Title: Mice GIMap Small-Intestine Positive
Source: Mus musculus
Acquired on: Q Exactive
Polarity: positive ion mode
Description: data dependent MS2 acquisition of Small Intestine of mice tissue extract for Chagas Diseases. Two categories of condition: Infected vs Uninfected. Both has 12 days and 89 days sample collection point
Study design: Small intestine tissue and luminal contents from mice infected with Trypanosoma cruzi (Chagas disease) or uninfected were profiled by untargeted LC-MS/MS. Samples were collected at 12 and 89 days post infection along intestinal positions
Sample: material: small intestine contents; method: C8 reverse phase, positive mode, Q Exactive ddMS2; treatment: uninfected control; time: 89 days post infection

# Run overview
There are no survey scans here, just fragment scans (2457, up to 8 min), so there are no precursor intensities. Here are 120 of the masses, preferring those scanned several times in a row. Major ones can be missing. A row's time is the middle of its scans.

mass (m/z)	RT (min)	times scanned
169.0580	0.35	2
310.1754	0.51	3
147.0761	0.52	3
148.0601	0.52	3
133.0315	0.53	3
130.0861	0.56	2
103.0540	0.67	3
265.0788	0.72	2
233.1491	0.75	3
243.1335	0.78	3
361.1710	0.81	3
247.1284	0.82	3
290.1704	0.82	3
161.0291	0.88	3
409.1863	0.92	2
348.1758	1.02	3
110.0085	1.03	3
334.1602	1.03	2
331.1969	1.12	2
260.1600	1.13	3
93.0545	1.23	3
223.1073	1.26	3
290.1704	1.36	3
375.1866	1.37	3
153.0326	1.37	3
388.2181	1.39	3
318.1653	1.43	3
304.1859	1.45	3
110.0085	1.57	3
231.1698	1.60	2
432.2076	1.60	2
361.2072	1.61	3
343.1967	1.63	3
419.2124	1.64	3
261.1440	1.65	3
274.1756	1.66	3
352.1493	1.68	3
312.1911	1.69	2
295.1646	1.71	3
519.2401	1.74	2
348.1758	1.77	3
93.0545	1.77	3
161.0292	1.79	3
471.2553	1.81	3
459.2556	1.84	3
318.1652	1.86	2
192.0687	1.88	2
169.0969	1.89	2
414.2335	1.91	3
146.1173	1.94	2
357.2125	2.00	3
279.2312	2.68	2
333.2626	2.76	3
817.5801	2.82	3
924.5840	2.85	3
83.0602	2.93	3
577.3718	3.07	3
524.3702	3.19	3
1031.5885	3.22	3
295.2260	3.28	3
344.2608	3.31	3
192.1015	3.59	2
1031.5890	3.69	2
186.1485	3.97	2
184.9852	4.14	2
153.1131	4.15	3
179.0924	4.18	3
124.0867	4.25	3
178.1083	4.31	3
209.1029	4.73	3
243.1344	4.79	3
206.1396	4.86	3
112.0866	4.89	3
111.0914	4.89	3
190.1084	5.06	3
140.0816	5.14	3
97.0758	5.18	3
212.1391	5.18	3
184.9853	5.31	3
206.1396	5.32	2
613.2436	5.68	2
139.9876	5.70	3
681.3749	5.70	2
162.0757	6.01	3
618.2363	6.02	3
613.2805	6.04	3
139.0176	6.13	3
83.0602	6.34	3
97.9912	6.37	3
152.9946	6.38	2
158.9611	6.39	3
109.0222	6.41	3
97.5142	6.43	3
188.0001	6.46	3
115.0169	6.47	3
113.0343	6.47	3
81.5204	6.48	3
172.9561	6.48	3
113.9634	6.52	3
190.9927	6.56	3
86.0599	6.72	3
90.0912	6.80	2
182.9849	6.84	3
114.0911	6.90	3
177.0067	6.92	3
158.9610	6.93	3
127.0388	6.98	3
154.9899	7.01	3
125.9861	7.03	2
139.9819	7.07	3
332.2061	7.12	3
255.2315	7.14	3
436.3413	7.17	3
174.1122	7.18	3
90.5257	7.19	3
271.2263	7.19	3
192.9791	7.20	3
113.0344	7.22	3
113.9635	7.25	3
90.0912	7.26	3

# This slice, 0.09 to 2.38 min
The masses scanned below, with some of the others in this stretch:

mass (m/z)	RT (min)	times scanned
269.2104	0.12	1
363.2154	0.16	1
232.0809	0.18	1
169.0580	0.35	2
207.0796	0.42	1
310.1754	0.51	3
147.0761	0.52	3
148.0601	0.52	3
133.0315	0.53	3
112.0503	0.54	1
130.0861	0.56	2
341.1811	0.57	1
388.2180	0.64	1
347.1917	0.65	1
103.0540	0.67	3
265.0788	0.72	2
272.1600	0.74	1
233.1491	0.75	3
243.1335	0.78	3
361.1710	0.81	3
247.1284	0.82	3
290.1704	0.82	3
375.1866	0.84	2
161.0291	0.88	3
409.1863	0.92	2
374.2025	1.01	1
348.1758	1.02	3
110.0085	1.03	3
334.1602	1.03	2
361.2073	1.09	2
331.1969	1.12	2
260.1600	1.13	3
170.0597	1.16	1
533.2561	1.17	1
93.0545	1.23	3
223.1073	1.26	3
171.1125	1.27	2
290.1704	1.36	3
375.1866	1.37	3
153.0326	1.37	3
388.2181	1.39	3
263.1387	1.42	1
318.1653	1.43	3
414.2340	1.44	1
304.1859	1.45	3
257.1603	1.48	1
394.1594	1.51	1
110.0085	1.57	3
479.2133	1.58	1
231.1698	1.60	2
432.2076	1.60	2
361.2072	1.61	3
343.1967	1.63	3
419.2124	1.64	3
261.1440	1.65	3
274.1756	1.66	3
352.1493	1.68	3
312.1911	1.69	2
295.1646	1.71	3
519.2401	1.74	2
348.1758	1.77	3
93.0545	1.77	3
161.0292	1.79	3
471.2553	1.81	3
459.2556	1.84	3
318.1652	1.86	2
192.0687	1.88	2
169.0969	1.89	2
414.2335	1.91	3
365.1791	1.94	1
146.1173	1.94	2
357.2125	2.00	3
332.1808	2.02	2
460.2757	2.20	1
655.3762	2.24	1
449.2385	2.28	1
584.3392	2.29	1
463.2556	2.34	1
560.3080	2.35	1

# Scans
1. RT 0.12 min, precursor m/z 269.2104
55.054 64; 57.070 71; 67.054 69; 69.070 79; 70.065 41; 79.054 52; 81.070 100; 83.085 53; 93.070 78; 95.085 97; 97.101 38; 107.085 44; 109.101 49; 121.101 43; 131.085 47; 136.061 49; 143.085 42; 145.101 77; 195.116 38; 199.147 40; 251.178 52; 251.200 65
Mass differences fit H2O to 251.200. Fragments with one fitting formula: 121.101 C9H13+, 109.101 C8H13+, 107.085 C8H11+, 97.101 C7H13+, 95.085 C7H11+, 93.070 C7H9+, 83.085 C6H11+, 81.070 C6H9+, 79.054 C6H7+, 69.070 C5H9+, 67.054 C5H7+, 57.070 C4H9+, 55.054 C4H7+.

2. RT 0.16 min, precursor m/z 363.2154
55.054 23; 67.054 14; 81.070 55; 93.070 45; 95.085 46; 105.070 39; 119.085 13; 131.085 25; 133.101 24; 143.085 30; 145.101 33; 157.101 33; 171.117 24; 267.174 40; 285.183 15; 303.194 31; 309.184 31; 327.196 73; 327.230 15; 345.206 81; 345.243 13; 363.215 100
Mass differences fit 3 H2O to 309.184, C2H4O2 to 303.194. Fragments with one fitting formula: 171.117 C13H15+, 157.101 C12H13+, 145.101 C11H13+, 143.085 C11H11+, 133.101 C10H13+, 131.085 C10H11+, 119.085 C9H11+, 105.070 C8H9+, 95.085 C7H11+, 93.070 C7H9+, 81.070 C6H9+, 67.054 C5H7+, 55.054 C4H7+.

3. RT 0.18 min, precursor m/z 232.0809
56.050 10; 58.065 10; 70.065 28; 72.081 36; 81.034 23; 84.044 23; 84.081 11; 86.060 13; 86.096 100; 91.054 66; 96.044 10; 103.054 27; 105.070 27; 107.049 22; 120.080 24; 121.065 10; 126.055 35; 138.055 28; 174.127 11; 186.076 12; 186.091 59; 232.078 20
Ion formula probably C9H14NO6+. Confidence 0.80.
Peaks:
  56.050: C3H6N+
  58.065: C3H8N+
  70.065: C4H8N+
  72.081: C4H10N+
  81.034: C5H5O+
  84.044: C4H6NO+
  84.081: C5H10N+
  86.060: C4H8NO+
  86.096: C5H12N+
  91.054: C7H7+
  96.044: C5H6NO+
  103.054: C8H7+
  105.070: C8H9+
  107.049: C7H7O+
  120.080: C8H10N+
  121.065: C8H9O+
  126.055: C6H8NO2+
  138.055: C7H8NO2+ (loss of C2H6O4)
  186.076: C8H12NO4+ (loss of CH2O2)

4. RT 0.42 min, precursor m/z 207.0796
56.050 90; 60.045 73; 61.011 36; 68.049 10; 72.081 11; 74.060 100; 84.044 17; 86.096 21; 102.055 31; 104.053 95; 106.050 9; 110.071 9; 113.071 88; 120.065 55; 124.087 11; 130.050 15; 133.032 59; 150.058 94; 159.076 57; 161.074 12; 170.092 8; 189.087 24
[M+H]+ of C7H14N2O3S; a weak lead is Glycylmethionine, CSCCC(NC(=O)CN)C(=O)O or something close to it. Confidence 0.67. Class: Carboxylic acids and derivatives.
Peaks:
  56.050: C3H6N+
  60.045: C2H6NO+
  61.011: C2H5S+
  68.049: C4H6N+
  72.081: C4H10N+
  74.060: C3H8NO+
  84.044: C4H6NO+
  86.096: C5H12N+
  102.055: C4H8NO2+
  104.053: C4H10NS+
  106.050: C3H8NO3+
  113.071: C5H9N2O+ (loss of C2H6O2S)
  120.065: C4H10NO3+ (loss of C3H5NS)
  130.050: C5H8NO3+ (loss of C2H7NS)
  133.032: C5H9O2S+ (loss of C2H6N2O)
  150.058: C5H12NO2S+ (loss of C2H3NO)
  159.076: C6H11N2O3+ (loss of CH4S)
  161.074: C6H13N2OS+ (loss of CH2O2)

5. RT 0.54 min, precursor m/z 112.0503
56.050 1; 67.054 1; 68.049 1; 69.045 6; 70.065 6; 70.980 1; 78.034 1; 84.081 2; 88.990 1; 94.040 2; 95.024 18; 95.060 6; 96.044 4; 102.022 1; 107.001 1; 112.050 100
[M+H]+ of C4H5N3O; best candidate, uncertain: Cytosine, N=c1ccnc(O)[nH]1. Confidence 0.63.
Peaks:
  56.050: C3H6N+ (loss of CN2O)
  69.045: C3H5N2+ (loss of HNCO)
  94.040: C4H4N3+ (loss of H2O)
  95.024: C4H3N2O+ (loss of NH3)
  112.050: C4H6N3O+ (precursor)
Structure candidates for C4H5N3O [M+H]+, most likely first:
  Cytosine, N=c1ccnc(O)[nH]1, p=63%
  not listed, p=37%

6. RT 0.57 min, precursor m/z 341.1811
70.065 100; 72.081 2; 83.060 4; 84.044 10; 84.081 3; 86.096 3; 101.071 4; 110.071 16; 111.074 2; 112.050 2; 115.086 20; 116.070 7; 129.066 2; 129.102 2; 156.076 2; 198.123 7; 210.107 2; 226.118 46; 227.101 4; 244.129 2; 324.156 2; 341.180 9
[M+H]+ of C15H24N4O5; a weak lead is Pro-Gln-Pro, NC(=O)CCC(NC(=O)C1CCCN1)C(=O)N1CCCC1C(=O)O or something close to it. Confidence 0.53. Class: Polypeptides.
Peaks:
  70.065: C4H8N+
  84.044: C4H6NO+
  101.071: C4H9N2O+
  110.071: C5H8N3+
  115.086: C5H11N2O+
  116.070: C5H10NO2+
  198.123: C9H16N3O2+
  226.118: C10H16N3O3+
  341.180: C15H25N4O5+ (precursor)

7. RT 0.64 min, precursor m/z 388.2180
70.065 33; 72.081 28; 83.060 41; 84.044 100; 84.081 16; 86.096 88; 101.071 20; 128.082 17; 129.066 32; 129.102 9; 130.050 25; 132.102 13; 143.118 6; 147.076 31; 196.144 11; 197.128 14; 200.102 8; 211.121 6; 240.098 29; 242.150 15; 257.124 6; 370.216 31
[M+H]+ of C16H29N5O6; a weak lead is Gln-Gln-Leu, CC(C)CC(NC(=O)C(CCC(N)=O)NC(=O)C(N)CCC(N)=O)C(=O)O or something close to it. Confidence 0.51. Class: Polypeptides.
Peaks:
  70.065: C4H8N+
  72.081: C4H10N+
  83.060: C4H7N2+
  84.044: C4H6NO+
  84.081: C5H10N+
  86.096: C5H12N+
  101.071: C4H9N2O+
  128.082: C5H10N3O+
  129.066: C5H9N2O2+
  129.102: C6H13N2O+
  130.050: C5H8NO3+
  132.102: C6H14NO2+
  143.118: C7H15N2O+
  147.076: C5H11N2O3+
  196.144: C10H18N3O+
  197.128: C10H17N2O2+
  200.102: C8H14N3O3+
  240.098: C10H14N3O4+
  242.150: C11H20N3O3+
  257.124: C10H17N4O4+
Structure candidates for C16H29N5O6 [M+H]+, most likely first:
  Gln-Gln-Leu, CC(C)CC(NC(=O)C(CCC(N)=O)NC(=O)C(N)CCC(N)=O)C(=O)O, p=43%
  Gln-Gln-Ile, CCC(C)C(NC(=O)C(CCC(N)=O)NC(=O)C(N)CCC(N)=O)C(=O)O, p=10%
  not listed, p=47%

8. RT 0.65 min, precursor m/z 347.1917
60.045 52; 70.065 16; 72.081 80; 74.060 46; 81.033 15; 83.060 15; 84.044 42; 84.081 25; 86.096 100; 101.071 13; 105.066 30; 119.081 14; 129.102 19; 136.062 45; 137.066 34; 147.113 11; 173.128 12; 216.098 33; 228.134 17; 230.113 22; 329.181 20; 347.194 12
[M+H]+ of C14H26N4O6; a weak lead is Ser-Gln-Ile, CCC(C)C(NC(=O)C(CCC(N)=O)NC(=O)C(N)CO)C(=O)O or something close to it. Confidence 0.52. Class: Carboxylic acids and derivatives.
Peaks:
  60.045: C2H6NO+
  70.065: C4H8N+
  72.081: C4H10N+
  74.060: C3H8NO+
  81.033: C5H5O+
  83.060: C4H7N2+
  84.044: C4H6NO+
  84.081: C5H10N+
  86.096: C5H12N+
  101.071: C4H9N2O+
  105.066: C3H9N2O2+
  119.081: C4H11N2O2+
  129.102: C6H13N2O+
  147.113: C6H15N2O2+
  173.128: C8H17N2O2+
  216.098: C8H14N3O4+
  228.134: C10H18N3O3+
  230.113: C9H16N3O4+
  329.181: C14H25N4O5+ (loss of H2O)
  347.194: C14H27N4O6+ (precursor)
Structure candidates for C14H26N4O6 [M+H]+, most likely first:
  Ser-Gln-Ile, CCC(C)C(NC(=O)C(CCC(N)=O)NC(=O)C(N)CO)C(=O)O, p=13%
  Ser-Gln-Leu, CC(C)CC(NC(=O)C(CCC(N)=O)NC(=O)C(N)CO)C(=O)O, p=10%
  not listed, p=77%

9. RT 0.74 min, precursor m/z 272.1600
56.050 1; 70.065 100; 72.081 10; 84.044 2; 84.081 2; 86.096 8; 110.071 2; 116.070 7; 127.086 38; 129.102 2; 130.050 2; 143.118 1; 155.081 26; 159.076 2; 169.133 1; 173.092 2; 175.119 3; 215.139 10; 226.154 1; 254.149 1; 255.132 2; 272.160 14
[M+H]+ of C12H21N3O4; a weak lead is Gly-Pro-Val, CC(C)C(NC(=O)C1CCCN1C(=O)CN)C(=O)O or something close to it. Confidence 0.67. Class: Polypeptides.
Peaks:
  70.065: C4H8N+
  72.081: C4H10N+
  86.096: C5H12N+
  116.070: C5H10NO2+
  127.086: C6H11N2O+
  155.081: C7H11N2O2+
  215.139: C10H19N2O3+ (loss of C2H3NO)
  272.160: C12H22N3O4+ (precursor)

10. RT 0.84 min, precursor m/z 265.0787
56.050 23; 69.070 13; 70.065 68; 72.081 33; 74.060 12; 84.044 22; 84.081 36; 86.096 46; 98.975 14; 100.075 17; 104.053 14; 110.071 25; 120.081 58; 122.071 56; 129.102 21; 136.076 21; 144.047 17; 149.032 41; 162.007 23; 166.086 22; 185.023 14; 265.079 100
[M+Na]+ of C10H14N2O5; a weak lead is Thymidine, Cc1cn(C2CC(O)C(CO)O2)c(=O)[nH]c1=O or something close to it. This scan alone may not settle the call. Confidence 0.60.
Peaks:
  56.050: C3H6N+
  69.070: C5H9+
  70.065: C4H8N+
  72.081: C4H10N+
  74.060: C3H8NO+
  84.044: C4H6NO+
  84.081: C5H10N+
  86.096: C5H12N+
  100.075: C5H10NO+
  120.081: C8H10N+
  129.102: C6H13N2O+
  136.076: C8H10NO+
  149.032: C5H6N2NaO2+
  166.086: C9H12NO2+ (loss of CH2NNaO3)
  265.079: C10H14N2NaO5+ (precursor)
Structure candidates for C10H14N2O5 [M+Na]+, most likely first:
  Thymidine, Cc1cn(C2CC(O)C(CO)O2)c(=O)[nH]c1=O, p=47%
  Cc1cn(C2OCC(O)C2CO)c(=O)nc1O, p=4%
  not listed, p=49%

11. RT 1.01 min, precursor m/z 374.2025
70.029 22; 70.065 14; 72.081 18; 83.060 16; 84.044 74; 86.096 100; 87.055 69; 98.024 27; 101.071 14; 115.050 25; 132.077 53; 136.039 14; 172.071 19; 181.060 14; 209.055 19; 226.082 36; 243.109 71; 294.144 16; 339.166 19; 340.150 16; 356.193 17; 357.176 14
[M+H]+ of C15H27N5O6; a weak lead is Asn-Gln-Ile, CCC(C)C(NC(=O)C(CCC(N)=O)NC(=O)C(N)CC(N)=O)C(=O)O or something close to it. Confidence 0.51. Class: Polypeptides.
Peaks:
  70.029: C3H4NO+
  70.065: C4H8N+
  72.081: C4H10N+
  83.060: C4H7N2+
  84.044: C4H6NO+
  86.096: C5H12N+
  87.055: C3H7N2O+
  98.024: C4H4NO2+
  101.071: C4H9N2O+
  115.050: C4H7N2O2+
  132.077: C4H10N3O2+
  136.039: C7H6NO2+
  172.071: C6H10N3O3+
  181.060: C8H9N2O3+
  226.082: C9H12N3O4+
  243.109: C9H15N4O4+
  294.144: C14H20N3O4+
  339.166: C15H23N4O5+ (loss of H2O + NH3)
  356.193: C15H26N5O5+ (loss of H2O)
  357.176: C15H25N4O6+ (loss of NH3)
Structure candidates for C15H27N5O6 [M+H]+, most likely first:
  Asn-Gln-Ile, CCC(C)C(NC(=O)C(CCC(N)=O)NC(=O)C(N)CC(N)=O)C(=O)O, p=20%
  Asn-Gln-Leu, CC(C)CC(NC(=O)C(CCC(N)=O)NC(=O)C(N)CC(N)=O)C(=O)O, p=11%
  not listed, p=69%

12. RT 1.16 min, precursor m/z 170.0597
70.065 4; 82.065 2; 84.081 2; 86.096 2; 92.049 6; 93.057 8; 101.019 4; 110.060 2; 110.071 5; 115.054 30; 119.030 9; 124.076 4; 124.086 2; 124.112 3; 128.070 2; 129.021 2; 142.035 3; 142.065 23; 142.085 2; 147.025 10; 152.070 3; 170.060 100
Ion formula C11H8NO+; adduct and structure open.

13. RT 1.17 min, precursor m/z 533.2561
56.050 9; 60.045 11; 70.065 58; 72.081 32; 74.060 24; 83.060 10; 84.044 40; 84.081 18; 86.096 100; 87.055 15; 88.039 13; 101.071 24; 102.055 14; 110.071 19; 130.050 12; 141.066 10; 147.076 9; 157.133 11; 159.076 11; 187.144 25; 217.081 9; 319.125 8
Ion formula probably C21H37N6O10+. Confidence 0.67.
Peaks:
  56.050: C3H6N+
  60.045: C2H6NO+
  70.065: C4H8N+
  72.081: C4H10N+
  74.060: C3H8NO+
  83.060: C4H7N2+
  84.044: C4H6NO+
  84.081: C5H10N+
  86.096: C5H12N+
  87.055: C3H7N2O+
  88.039: C3H6NO2+
  101.071: C4H9N2O+
  102.055: C4H8NO2+
  110.071: C5H8N3+
  130.050: C5H8NO3+
  141.066: C6H9N2O2+
  147.076: C5H11N2O3+
  157.133: C8H17N2O+
  159.076: C6H11N2O3+
  187.144: C9H19N2O2+
  217.081: C8H13N2O5+

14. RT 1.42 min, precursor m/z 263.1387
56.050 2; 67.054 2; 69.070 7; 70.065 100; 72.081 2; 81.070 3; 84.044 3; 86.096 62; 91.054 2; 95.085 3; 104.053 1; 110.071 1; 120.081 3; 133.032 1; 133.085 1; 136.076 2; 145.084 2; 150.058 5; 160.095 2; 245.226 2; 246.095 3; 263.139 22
[M+H]+ of C14H18N2O3; probably Prolylyphenylalanine, O=C(O)C(Cc1ccccc1)NC(=O)C1CCCN1 or a near isomer. Confidence 0.76. Class: Carboxylic acids and derivatives.
Peaks:
  69.070: C5H9+
  70.065: C4H8N+
  86.096: C5H12N+
  263.139: C14H19N2O3+ (precursor)

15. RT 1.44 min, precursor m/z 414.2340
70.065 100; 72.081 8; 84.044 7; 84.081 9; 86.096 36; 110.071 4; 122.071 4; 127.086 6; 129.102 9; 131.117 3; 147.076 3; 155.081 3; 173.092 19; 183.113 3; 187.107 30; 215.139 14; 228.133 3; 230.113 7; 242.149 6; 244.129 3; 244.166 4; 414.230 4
Ion formula probably C18H32N5O6+. Confidence 0.69.
Peaks:
  70.065: C4H8N+
  72.081: C4H10N+
  84.044: C4H6NO+
  84.081: C5H10N+
  86.096: C5H12N+
  110.071: C5H8N3+
  122.071: C6H8N3+
  127.086: C6H11N2O+
  129.102: C6H13N2O+
  173.092: C7H13N2O3+
  187.107: C8H15N2O3+
  215.139: C10H19N2O3+
  230.113: C9H16N3O4+
  242.149: C11H20N3O3+
  414.230: C18H32N5O6+ (precursor)

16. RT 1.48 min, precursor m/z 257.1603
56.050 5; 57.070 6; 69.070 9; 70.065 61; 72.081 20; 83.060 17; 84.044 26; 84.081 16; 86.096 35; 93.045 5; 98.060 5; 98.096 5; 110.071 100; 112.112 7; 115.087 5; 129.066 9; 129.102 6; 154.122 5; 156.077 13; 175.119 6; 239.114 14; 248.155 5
Ion formula probably C11H21N4O3+. The call may need more than this one scan. Confidence 0.78.
Peaks:
  56.050: C3H6N+
  57.070: C4H9+
  69.070: C5H9+
  70.065: C4H8N+
  72.081: C4H10N+
  83.060: C4H7N2+
  84.044: C4H6NO+
  84.081: C5H10N+
  86.096: C5H12N+
  93.045: C5H5N2+
  98.060: C5H8NO+
  98.096: C6H12N+
  110.071: C5H8N3+
  112.112: C7H14N+
  115.087: C5H11N2O+
  129.066: C5H9N2O2+
  129.102: C6H13N2O+
  154.122: C9H16NO+
  156.077: C6H10N3O2+
  175.119: C6H15N4O2+ (loss of C5H6O)

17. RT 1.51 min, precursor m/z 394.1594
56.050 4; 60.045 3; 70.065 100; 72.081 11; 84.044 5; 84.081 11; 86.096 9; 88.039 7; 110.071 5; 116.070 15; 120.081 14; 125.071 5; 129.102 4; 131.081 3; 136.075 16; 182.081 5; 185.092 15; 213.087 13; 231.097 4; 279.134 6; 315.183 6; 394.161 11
[M+H]+ of C18H23N3O7; a weak lead is Asp-Pro-Tyr, NC(CC(=O)O)C(=O)N1CCCC1C(=O)NC(Cc1ccc(O)cc1)C(=O)O or something close to it. Confidence 0.52.
Peaks:
  70.065: C4H8N+
  72.081: C4H10N+
  84.044: C4H6NO+
  84.081: C5H10N+
  86.096: C5H12N+
  88.039: C3H6NO2+
  110.071: C5H8N3+
  116.070: C5H10NO2+
  120.081: C8H10N+
  125.071: C6H9N2O+
  129.102: C6H13N2O+
  136.075: C8H10NO+
  182.081: C9H12NO3+
  185.092: C8H13N2O3+
  213.087: C9H13N2O4+
  231.097: C9H15N2O5+
  279.134: C14H19N2O4+
  394.161: C18H24N3O7+ (precursor)
Structure candidates for C18H23N3O7 [M+H]+, most likely first:
  Asp-Pro-Tyr, NC(CC(=O)O)C(=O)N1CCCC1C(=O)NC(Cc1ccc(O)cc1)C(=O)O, p=38%
  Asp-Tyr-Pro, NC(CC(=O)O)C(=O)NC(Cc1ccc(O)cc1)C(=O)N1CCCC1C(=O)O, p=3%
  not listed, p=59%

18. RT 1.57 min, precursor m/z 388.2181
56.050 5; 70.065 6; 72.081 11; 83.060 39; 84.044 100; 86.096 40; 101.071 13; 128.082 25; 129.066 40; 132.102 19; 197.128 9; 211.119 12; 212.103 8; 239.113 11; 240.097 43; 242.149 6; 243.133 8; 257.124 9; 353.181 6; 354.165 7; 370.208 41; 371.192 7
C16H30N5O6+; most likely C16H29N5O6 as [M+H]+. No structure assigned. Confidence 0.99.
Peaks:
  56.050: C3H6N+
  70.065: C4H8N+
  72.081: C4H10N+
  83.060: C4H7N2+
  84.044: C4H6NO+
  86.096: C5H12N+
  101.071: C4H9N2O+
  128.082: C5H10N3O+
  129.066: C5H9N2O2+
  132.102: C6H14NO2+
  197.128: C10H17N2O2+
  211.119: C9H15N4O2+
  212.103: C9H14N3O3+
  239.113: C10H15N4O3+
  240.097: C10H14N3O4+
  242.149: C11H20N3O3+
  243.133: C11H19N2O4+
  257.124: C10H17N4O4+
  353.181: C16H25N4O5+ (loss of H2O + NH3)
  370.208: C16H28N5O5+ (loss of H2O)
  371.192: C16H27N4O6+ (loss of NH3)
Structure candidates for C16H29N5O6 [M+H]+, most likely first:
  Gln-Gln-Leu, CC(C)CC(NC(=O)C(CCC(N)=O)NC(=O)C(N)CCC(N)=O)C(=O)O, p=28%
  Gln-Gln-Ile, CCC(C)C(NC(=O)C(CCC(N)=O)NC(=O)C(N)CCC(N)=O)C(=O)O, p=15%
  not listed, p=57%

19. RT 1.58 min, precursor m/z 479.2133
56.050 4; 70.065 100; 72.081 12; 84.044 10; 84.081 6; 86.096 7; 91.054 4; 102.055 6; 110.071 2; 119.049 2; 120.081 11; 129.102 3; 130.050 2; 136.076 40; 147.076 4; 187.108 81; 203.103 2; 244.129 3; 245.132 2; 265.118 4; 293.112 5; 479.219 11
C22H31N4O8+; most likely C22H30N4O8 as [M+H]+. No structure assigned. Confidence 0.80.
Peaks:
  70.065: C4H8N+
  72.081: C4H10N+
  84.044: C4H6NO+
  84.081: C5H10N+
  86.096: C5H12N+
  91.054: C7H7+
  102.055: C4H8NO2+
  120.081: C8H10N+
  136.076: C8H10NO+
  147.076: C5H11N2O3+
  187.108: C8H15N2O3+
  293.112: C14H17N2O5+
  479.219: C22H31N4O8+ (precursor)
Structure candidates for C22H30N4O8 [M+H]+, most likely first:
  CC(NC(=O)C1CCCN1C(=O)C(Cc1ccc(O)cc1)NC(=O)C(N)CCC(=O)O)C(=O)O (in silico), p=6%
  CC(NC(=O)C1CCCN1C(=O)C(CCC(=O)O)NC(=O)C(N)Cc1ccc(O)cc1)C(=O)O (in silico), p=5%
  not listed, p=89%

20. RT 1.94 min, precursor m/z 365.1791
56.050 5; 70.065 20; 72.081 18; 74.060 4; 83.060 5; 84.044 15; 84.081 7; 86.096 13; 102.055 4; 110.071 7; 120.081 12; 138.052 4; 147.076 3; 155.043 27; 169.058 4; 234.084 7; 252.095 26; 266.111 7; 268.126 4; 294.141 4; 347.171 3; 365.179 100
Ion formula probably C15H26N4NaO5+. Confidence 0.69.
Peaks:
  56.050: C3H6N+
  70.065: C4H8N+
  72.081: C4H10N+
  74.060: C3H8NO+
  83.060: C4H7N2+
  84.044: C4H6NO+
  84.081: C5H10N+
  86.096: C5H12N+
  102.055: C4H8NO2+
  110.071: C5H8N3+
  120.081: C8H10N+
  138.052: C5H9NNaO2+
  147.076: C5H11N2O3+
  155.043: C4H8N2NaO3+
  169.058: C5H10N2NaO3+
  234.084: C9H13N3NaO3+
  252.095: C9H15N3NaO4+
  266.111: C10H17N3NaO4+ (loss of C5H9NO)
  268.126: C10H19N3NaO4+ (loss of C5H7NO)
  294.141: C12H21N3NaO4+ (loss of C3H5NO)
  365.179: C15H26N4NaO5+ (precursor)

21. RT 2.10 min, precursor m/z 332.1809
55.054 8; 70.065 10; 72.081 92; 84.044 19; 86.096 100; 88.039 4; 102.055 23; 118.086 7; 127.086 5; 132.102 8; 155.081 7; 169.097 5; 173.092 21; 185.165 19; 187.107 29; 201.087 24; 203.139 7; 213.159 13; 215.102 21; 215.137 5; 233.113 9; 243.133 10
[M+H]+ of C14H25N3O6; a weak lead is Val-Asp-Val, CC(C)C(N)C(=O)NC(CC(=O)O)C(=O)NC(C(=O)O)C(C)C or something close to it. Confidence 0.57.
Peaks:
  55.054: C4H7+
  70.065: C4H8N+
  72.081: C4H10N+
  84.044: C4H6NO+
  86.096: C5H12N+
  88.039: C3H6NO2+
  102.055: C4H8NO2+
  118.086: C5H12NO2+
  127.086: C6H11N2O+
  132.102: C6H14NO2+
  155.081: C7H11N2O2+
  169.097: C8H13N2O2+
  173.092: C7H13N2O3+
  185.165: C10H21N2O+
  187.107: C8H15N2O3+
  201.087: C8H13N2O4+
  203.139: C9H19N2O3+
  213.159: C11H21N2O2+
  215.102: C9H15N2O4+
  233.113: C9H17N2O5+ (loss of C5H9NO)
  243.133: C11H19N2O4+ (loss of C3H7NO2)

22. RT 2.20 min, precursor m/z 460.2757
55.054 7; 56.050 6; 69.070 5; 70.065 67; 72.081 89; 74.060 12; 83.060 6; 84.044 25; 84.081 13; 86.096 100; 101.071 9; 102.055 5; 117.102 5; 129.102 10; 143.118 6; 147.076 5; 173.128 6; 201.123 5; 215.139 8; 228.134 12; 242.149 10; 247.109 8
[M+H]+ of C20H37N5O7; a weak lead is CCC(C)C(NC(=O)C(NC(=O)C(CC(N)=O)NC(=O)C(N)CC(C)C)C(C)O)C(=O)O or something close to it. This scan alone may not settle the call. Confidence 0.51.
Peaks:
  55.054: C4H7+
  56.050: C3H6N+
  69.070: C5H9+
  70.065: C4H8N+
  72.081: C4H10N+
  74.060: C3H8NO+
  83.060: C4H7N2+
  84.044: C4H6NO+
  84.081: C5H10N+
  86.096: C5H12N+
  101.071: C4H9N2O+
  102.055: C4H8NO2+
  117.102: C5H13N2O+
  129.102: C6H13N2O+
  143.118: C7H15N2O+
  147.076: C5H11N2O3+
  173.128: C8H17N2O2+
  201.123: C9H17N2O3+
  215.139: C10H19N2O3+
  228.134: C10H18N3O3+
  242.149: C11H20N3O3+

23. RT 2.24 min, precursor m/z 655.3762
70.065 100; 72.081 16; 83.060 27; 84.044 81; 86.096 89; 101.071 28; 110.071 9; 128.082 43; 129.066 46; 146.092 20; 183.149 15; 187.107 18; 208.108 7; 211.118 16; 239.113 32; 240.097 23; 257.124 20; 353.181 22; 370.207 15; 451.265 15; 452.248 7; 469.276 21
C29H51N8O9+; most likely C29H50N8O9 as [M+H]+. No structure assigned. This scan alone may not settle the call. Confidence 0.86.
Peaks:
  70.065: C4H8N+
  72.081: C4H10N+
  83.060: C4H7N2+
  84.044: C4H6NO+
  86.096: C5H12N+
  101.071: C4H9N2O+
  110.071: C5H8N3+
  128.082: C5H10N3O+
  129.066: C5H9N2O2+
  146.092: C5H12N3O2+
  183.149: C10H19N2O+
  187.107: C8H15N2O3+
  208.108: C10H14N3O2+
  211.118: C9H15N4O2+
  239.113: C10H15N4O3+
  240.097: C10H14N3O4+
  257.124: C10H17N4O4+
  469.276: C21H37N6O6+

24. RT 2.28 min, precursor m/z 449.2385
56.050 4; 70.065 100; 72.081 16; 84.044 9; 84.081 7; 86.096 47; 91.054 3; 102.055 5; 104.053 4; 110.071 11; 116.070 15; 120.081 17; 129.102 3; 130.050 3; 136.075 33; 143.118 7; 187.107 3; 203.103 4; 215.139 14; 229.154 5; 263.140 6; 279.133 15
Ion formula probably C22H33N4O6+. Confidence 0.56.
Peaks:
  56.050: C3H6N+
  70.065: C4H8N+
  72.081: C4H10N+
  84.044: C4H6NO+
  84.081: C5H10N+
  86.096: C5H12N+
  102.055: C4H8NO2+
  110.071: C5H8N3+
  116.070: C5H10NO2+
  120.081: C8H10N+
  136.075: C8H10NO+
  143.118: C7H15N2O+
  203.103: C8H15N2O4+
  215.139: C10H19N2O3+
  229.154: C11H21N2O3+
  279.133: C14H19N2O4+

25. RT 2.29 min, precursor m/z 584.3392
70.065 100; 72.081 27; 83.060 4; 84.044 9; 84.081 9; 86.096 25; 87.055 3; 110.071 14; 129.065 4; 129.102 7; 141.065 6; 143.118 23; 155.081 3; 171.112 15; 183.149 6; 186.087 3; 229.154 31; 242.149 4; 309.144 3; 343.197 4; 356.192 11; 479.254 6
Ion formula probably C26H46N7O8+. Confidence 0.55.
Peaks:
  70.065: C4H8N+
  72.081: C4H10N+
  84.044: C4H6NO+
  84.081: C5H10N+
  86.096: C5H12N+
  110.071: C5H8N3+
  129.065: C5H9N2O2+
  129.102: C6H13N2O+
  141.065: C6H9N2O2+
  143.118: C7H15N2O+
  171.112: C8H15N2O2+
  183.149: C10H19N2O+
  229.154: C11H21N2O3+
  242.149: C11H20N3O3+
  356.192: C15H26N5O5+

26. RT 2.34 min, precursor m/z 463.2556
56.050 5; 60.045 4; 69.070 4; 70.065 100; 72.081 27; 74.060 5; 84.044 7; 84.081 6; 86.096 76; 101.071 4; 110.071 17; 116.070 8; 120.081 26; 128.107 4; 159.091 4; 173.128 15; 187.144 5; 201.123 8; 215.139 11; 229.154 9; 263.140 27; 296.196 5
C20H39N4O6S+; most likely C20H38N4O6S as [M+H]+. No structure assigned. Confidence 0.79.
Peaks:
  56.050: C3H6N+
  60.045: C2H6NO+
  69.070: C5H9+
  70.065: C4H8N+
  72.081: C4H10N+
  74.060: C3H8NO+
  84.044: C4H6NO+
  84.081: C5H10N+
  86.096: C5H12N+
  110.071: C5H8N3+
  116.070: C5H10NO2+
  120.081: C8H10N+
  159.091: C10H11N2+
  173.128: C8H17N2O2+
  187.144: C9H19N2O2+
  201.123: C9H17N2O3+
  215.139: C10H19N2O3+
  229.154: C11H21N2O3+
  296.196: C15H26N3O3+

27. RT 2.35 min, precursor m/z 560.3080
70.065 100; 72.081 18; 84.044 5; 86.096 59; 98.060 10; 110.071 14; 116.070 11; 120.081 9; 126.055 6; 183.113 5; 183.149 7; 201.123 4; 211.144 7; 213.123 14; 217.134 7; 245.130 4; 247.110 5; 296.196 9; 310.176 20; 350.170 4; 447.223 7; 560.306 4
Fragments with one fitting formula: 126.055 C6H8NO2+, 120.081 C8H10N+, 116.070 C5H10NO2+, 110.071 C5H8N3+, 98.060 C5H8NO+, 86.096 C5H12N+, 72.081 C4H10N+, 70.065 C4H8N+.

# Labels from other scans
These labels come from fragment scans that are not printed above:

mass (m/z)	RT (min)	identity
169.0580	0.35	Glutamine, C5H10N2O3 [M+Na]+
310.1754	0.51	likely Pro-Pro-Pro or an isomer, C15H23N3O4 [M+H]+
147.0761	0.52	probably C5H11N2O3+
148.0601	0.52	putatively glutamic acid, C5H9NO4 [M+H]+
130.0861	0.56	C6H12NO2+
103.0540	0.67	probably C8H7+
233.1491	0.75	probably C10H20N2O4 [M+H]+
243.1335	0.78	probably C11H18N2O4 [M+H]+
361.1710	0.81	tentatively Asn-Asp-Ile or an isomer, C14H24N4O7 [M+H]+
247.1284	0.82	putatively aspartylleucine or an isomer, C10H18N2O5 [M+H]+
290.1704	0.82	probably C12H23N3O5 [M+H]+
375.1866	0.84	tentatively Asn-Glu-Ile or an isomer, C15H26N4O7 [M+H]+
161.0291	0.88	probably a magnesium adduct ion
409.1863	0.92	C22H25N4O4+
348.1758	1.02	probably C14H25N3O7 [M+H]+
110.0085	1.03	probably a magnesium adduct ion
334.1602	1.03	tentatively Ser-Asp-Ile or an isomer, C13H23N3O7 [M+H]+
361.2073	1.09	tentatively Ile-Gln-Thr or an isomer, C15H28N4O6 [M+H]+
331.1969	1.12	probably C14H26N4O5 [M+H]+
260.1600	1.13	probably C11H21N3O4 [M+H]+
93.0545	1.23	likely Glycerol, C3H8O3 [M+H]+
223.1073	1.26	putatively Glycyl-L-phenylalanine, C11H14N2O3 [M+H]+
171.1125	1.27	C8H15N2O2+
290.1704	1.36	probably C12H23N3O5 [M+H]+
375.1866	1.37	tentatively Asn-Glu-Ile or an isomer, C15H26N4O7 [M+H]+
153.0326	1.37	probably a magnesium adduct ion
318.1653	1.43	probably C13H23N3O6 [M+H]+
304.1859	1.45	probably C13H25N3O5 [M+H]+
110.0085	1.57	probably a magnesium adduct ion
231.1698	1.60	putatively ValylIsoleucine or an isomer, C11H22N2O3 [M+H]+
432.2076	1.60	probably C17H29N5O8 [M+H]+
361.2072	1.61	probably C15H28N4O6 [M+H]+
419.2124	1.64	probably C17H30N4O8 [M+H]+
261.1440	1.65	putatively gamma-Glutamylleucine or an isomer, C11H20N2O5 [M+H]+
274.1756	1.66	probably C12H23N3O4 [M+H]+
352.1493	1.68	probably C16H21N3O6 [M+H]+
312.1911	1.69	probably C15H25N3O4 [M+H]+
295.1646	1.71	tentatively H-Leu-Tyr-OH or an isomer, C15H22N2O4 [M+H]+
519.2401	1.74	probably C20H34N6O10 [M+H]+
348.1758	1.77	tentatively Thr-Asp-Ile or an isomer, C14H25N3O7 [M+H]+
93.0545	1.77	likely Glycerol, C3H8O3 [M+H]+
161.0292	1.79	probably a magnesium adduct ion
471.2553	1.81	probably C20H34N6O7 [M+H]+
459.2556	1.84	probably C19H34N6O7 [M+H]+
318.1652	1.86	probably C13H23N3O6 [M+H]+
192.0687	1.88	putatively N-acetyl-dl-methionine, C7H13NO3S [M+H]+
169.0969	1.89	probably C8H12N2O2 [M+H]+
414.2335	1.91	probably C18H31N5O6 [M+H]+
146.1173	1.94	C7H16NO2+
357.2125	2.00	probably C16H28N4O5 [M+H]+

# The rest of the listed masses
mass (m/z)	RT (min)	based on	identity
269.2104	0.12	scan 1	no label
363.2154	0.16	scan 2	no label
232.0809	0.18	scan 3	tentatively C9H14NO6+
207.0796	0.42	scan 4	tentatively Glycylmethionine or an isomer, C7H14N2O3S [M+H]+
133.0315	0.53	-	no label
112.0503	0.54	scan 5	tentatively Cytosine, C4H5N3O [M+H]+
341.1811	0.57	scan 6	tentatively Pro-Gln-Pro or an isomer, C15H24N4O5 [M+H]+
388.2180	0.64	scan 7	tentatively Gln-Gln-Leu or an isomer, C16H29N5O6 [M+H]+
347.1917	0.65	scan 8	tentatively Ser-Gln-Ile or an isomer, C14H26N4O6 [M+H]+
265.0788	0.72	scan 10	tentatively Thymidine or an isomer, C10H14N2O5 [M+Na]+
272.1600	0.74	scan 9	tentatively Gly-Pro-Val or an isomer, C12H21N3O4 [M+H]+
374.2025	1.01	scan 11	tentatively Asn-Gln-Ile or an isomer, C15H27N5O6 [M+H]+
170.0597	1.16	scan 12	probably C11H8NO+
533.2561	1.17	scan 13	tentatively C21H37N6O10+
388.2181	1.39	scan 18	probably C16H29N5O6 [M+H]+
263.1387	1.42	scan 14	likely Prolylyphenylalanine or an isomer, C14H18N2O3 [M+H]+
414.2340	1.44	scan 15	tentatively C18H32N5O6+
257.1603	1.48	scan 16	tentatively C11H21N4O3+
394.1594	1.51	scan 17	tentatively Asp-Pro-Tyr or an isomer, C18H23N3O7 [M+H]+
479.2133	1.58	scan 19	probably C22H30N4O8 [M+H]+
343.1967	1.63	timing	probably [M+H-H2O]+ of the molecule that gives 361.2072 (C15H28N4O6)
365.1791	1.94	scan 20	tentatively C15H26N4NaO5+
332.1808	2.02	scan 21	tentatively Val-Asp-Val or an isomer, C14H25N3O6 [M+H]+
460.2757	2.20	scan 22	tentatively CCC(C)C(NC(=O)C(NC(=O)C(CC(N)=O)NC(=O)C(N)CC(C)C)C(C)O)C(=O)O or an isomer, C20H37N5O7 [M+H]+
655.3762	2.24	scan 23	probably C29H50N8O9 [M+H]+
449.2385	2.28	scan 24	tentatively C22H33N4O6+
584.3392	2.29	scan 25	tentatively C26H46N7O8+
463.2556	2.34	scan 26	probably C20H38N4O6S [M+H]+
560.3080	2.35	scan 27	no label

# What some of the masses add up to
- At 1.61 min, 2 masses probably come from one molecule, C15H28N4O6: 361.2072 [M+H]+ and 343.1967 [M+H-H2O]+.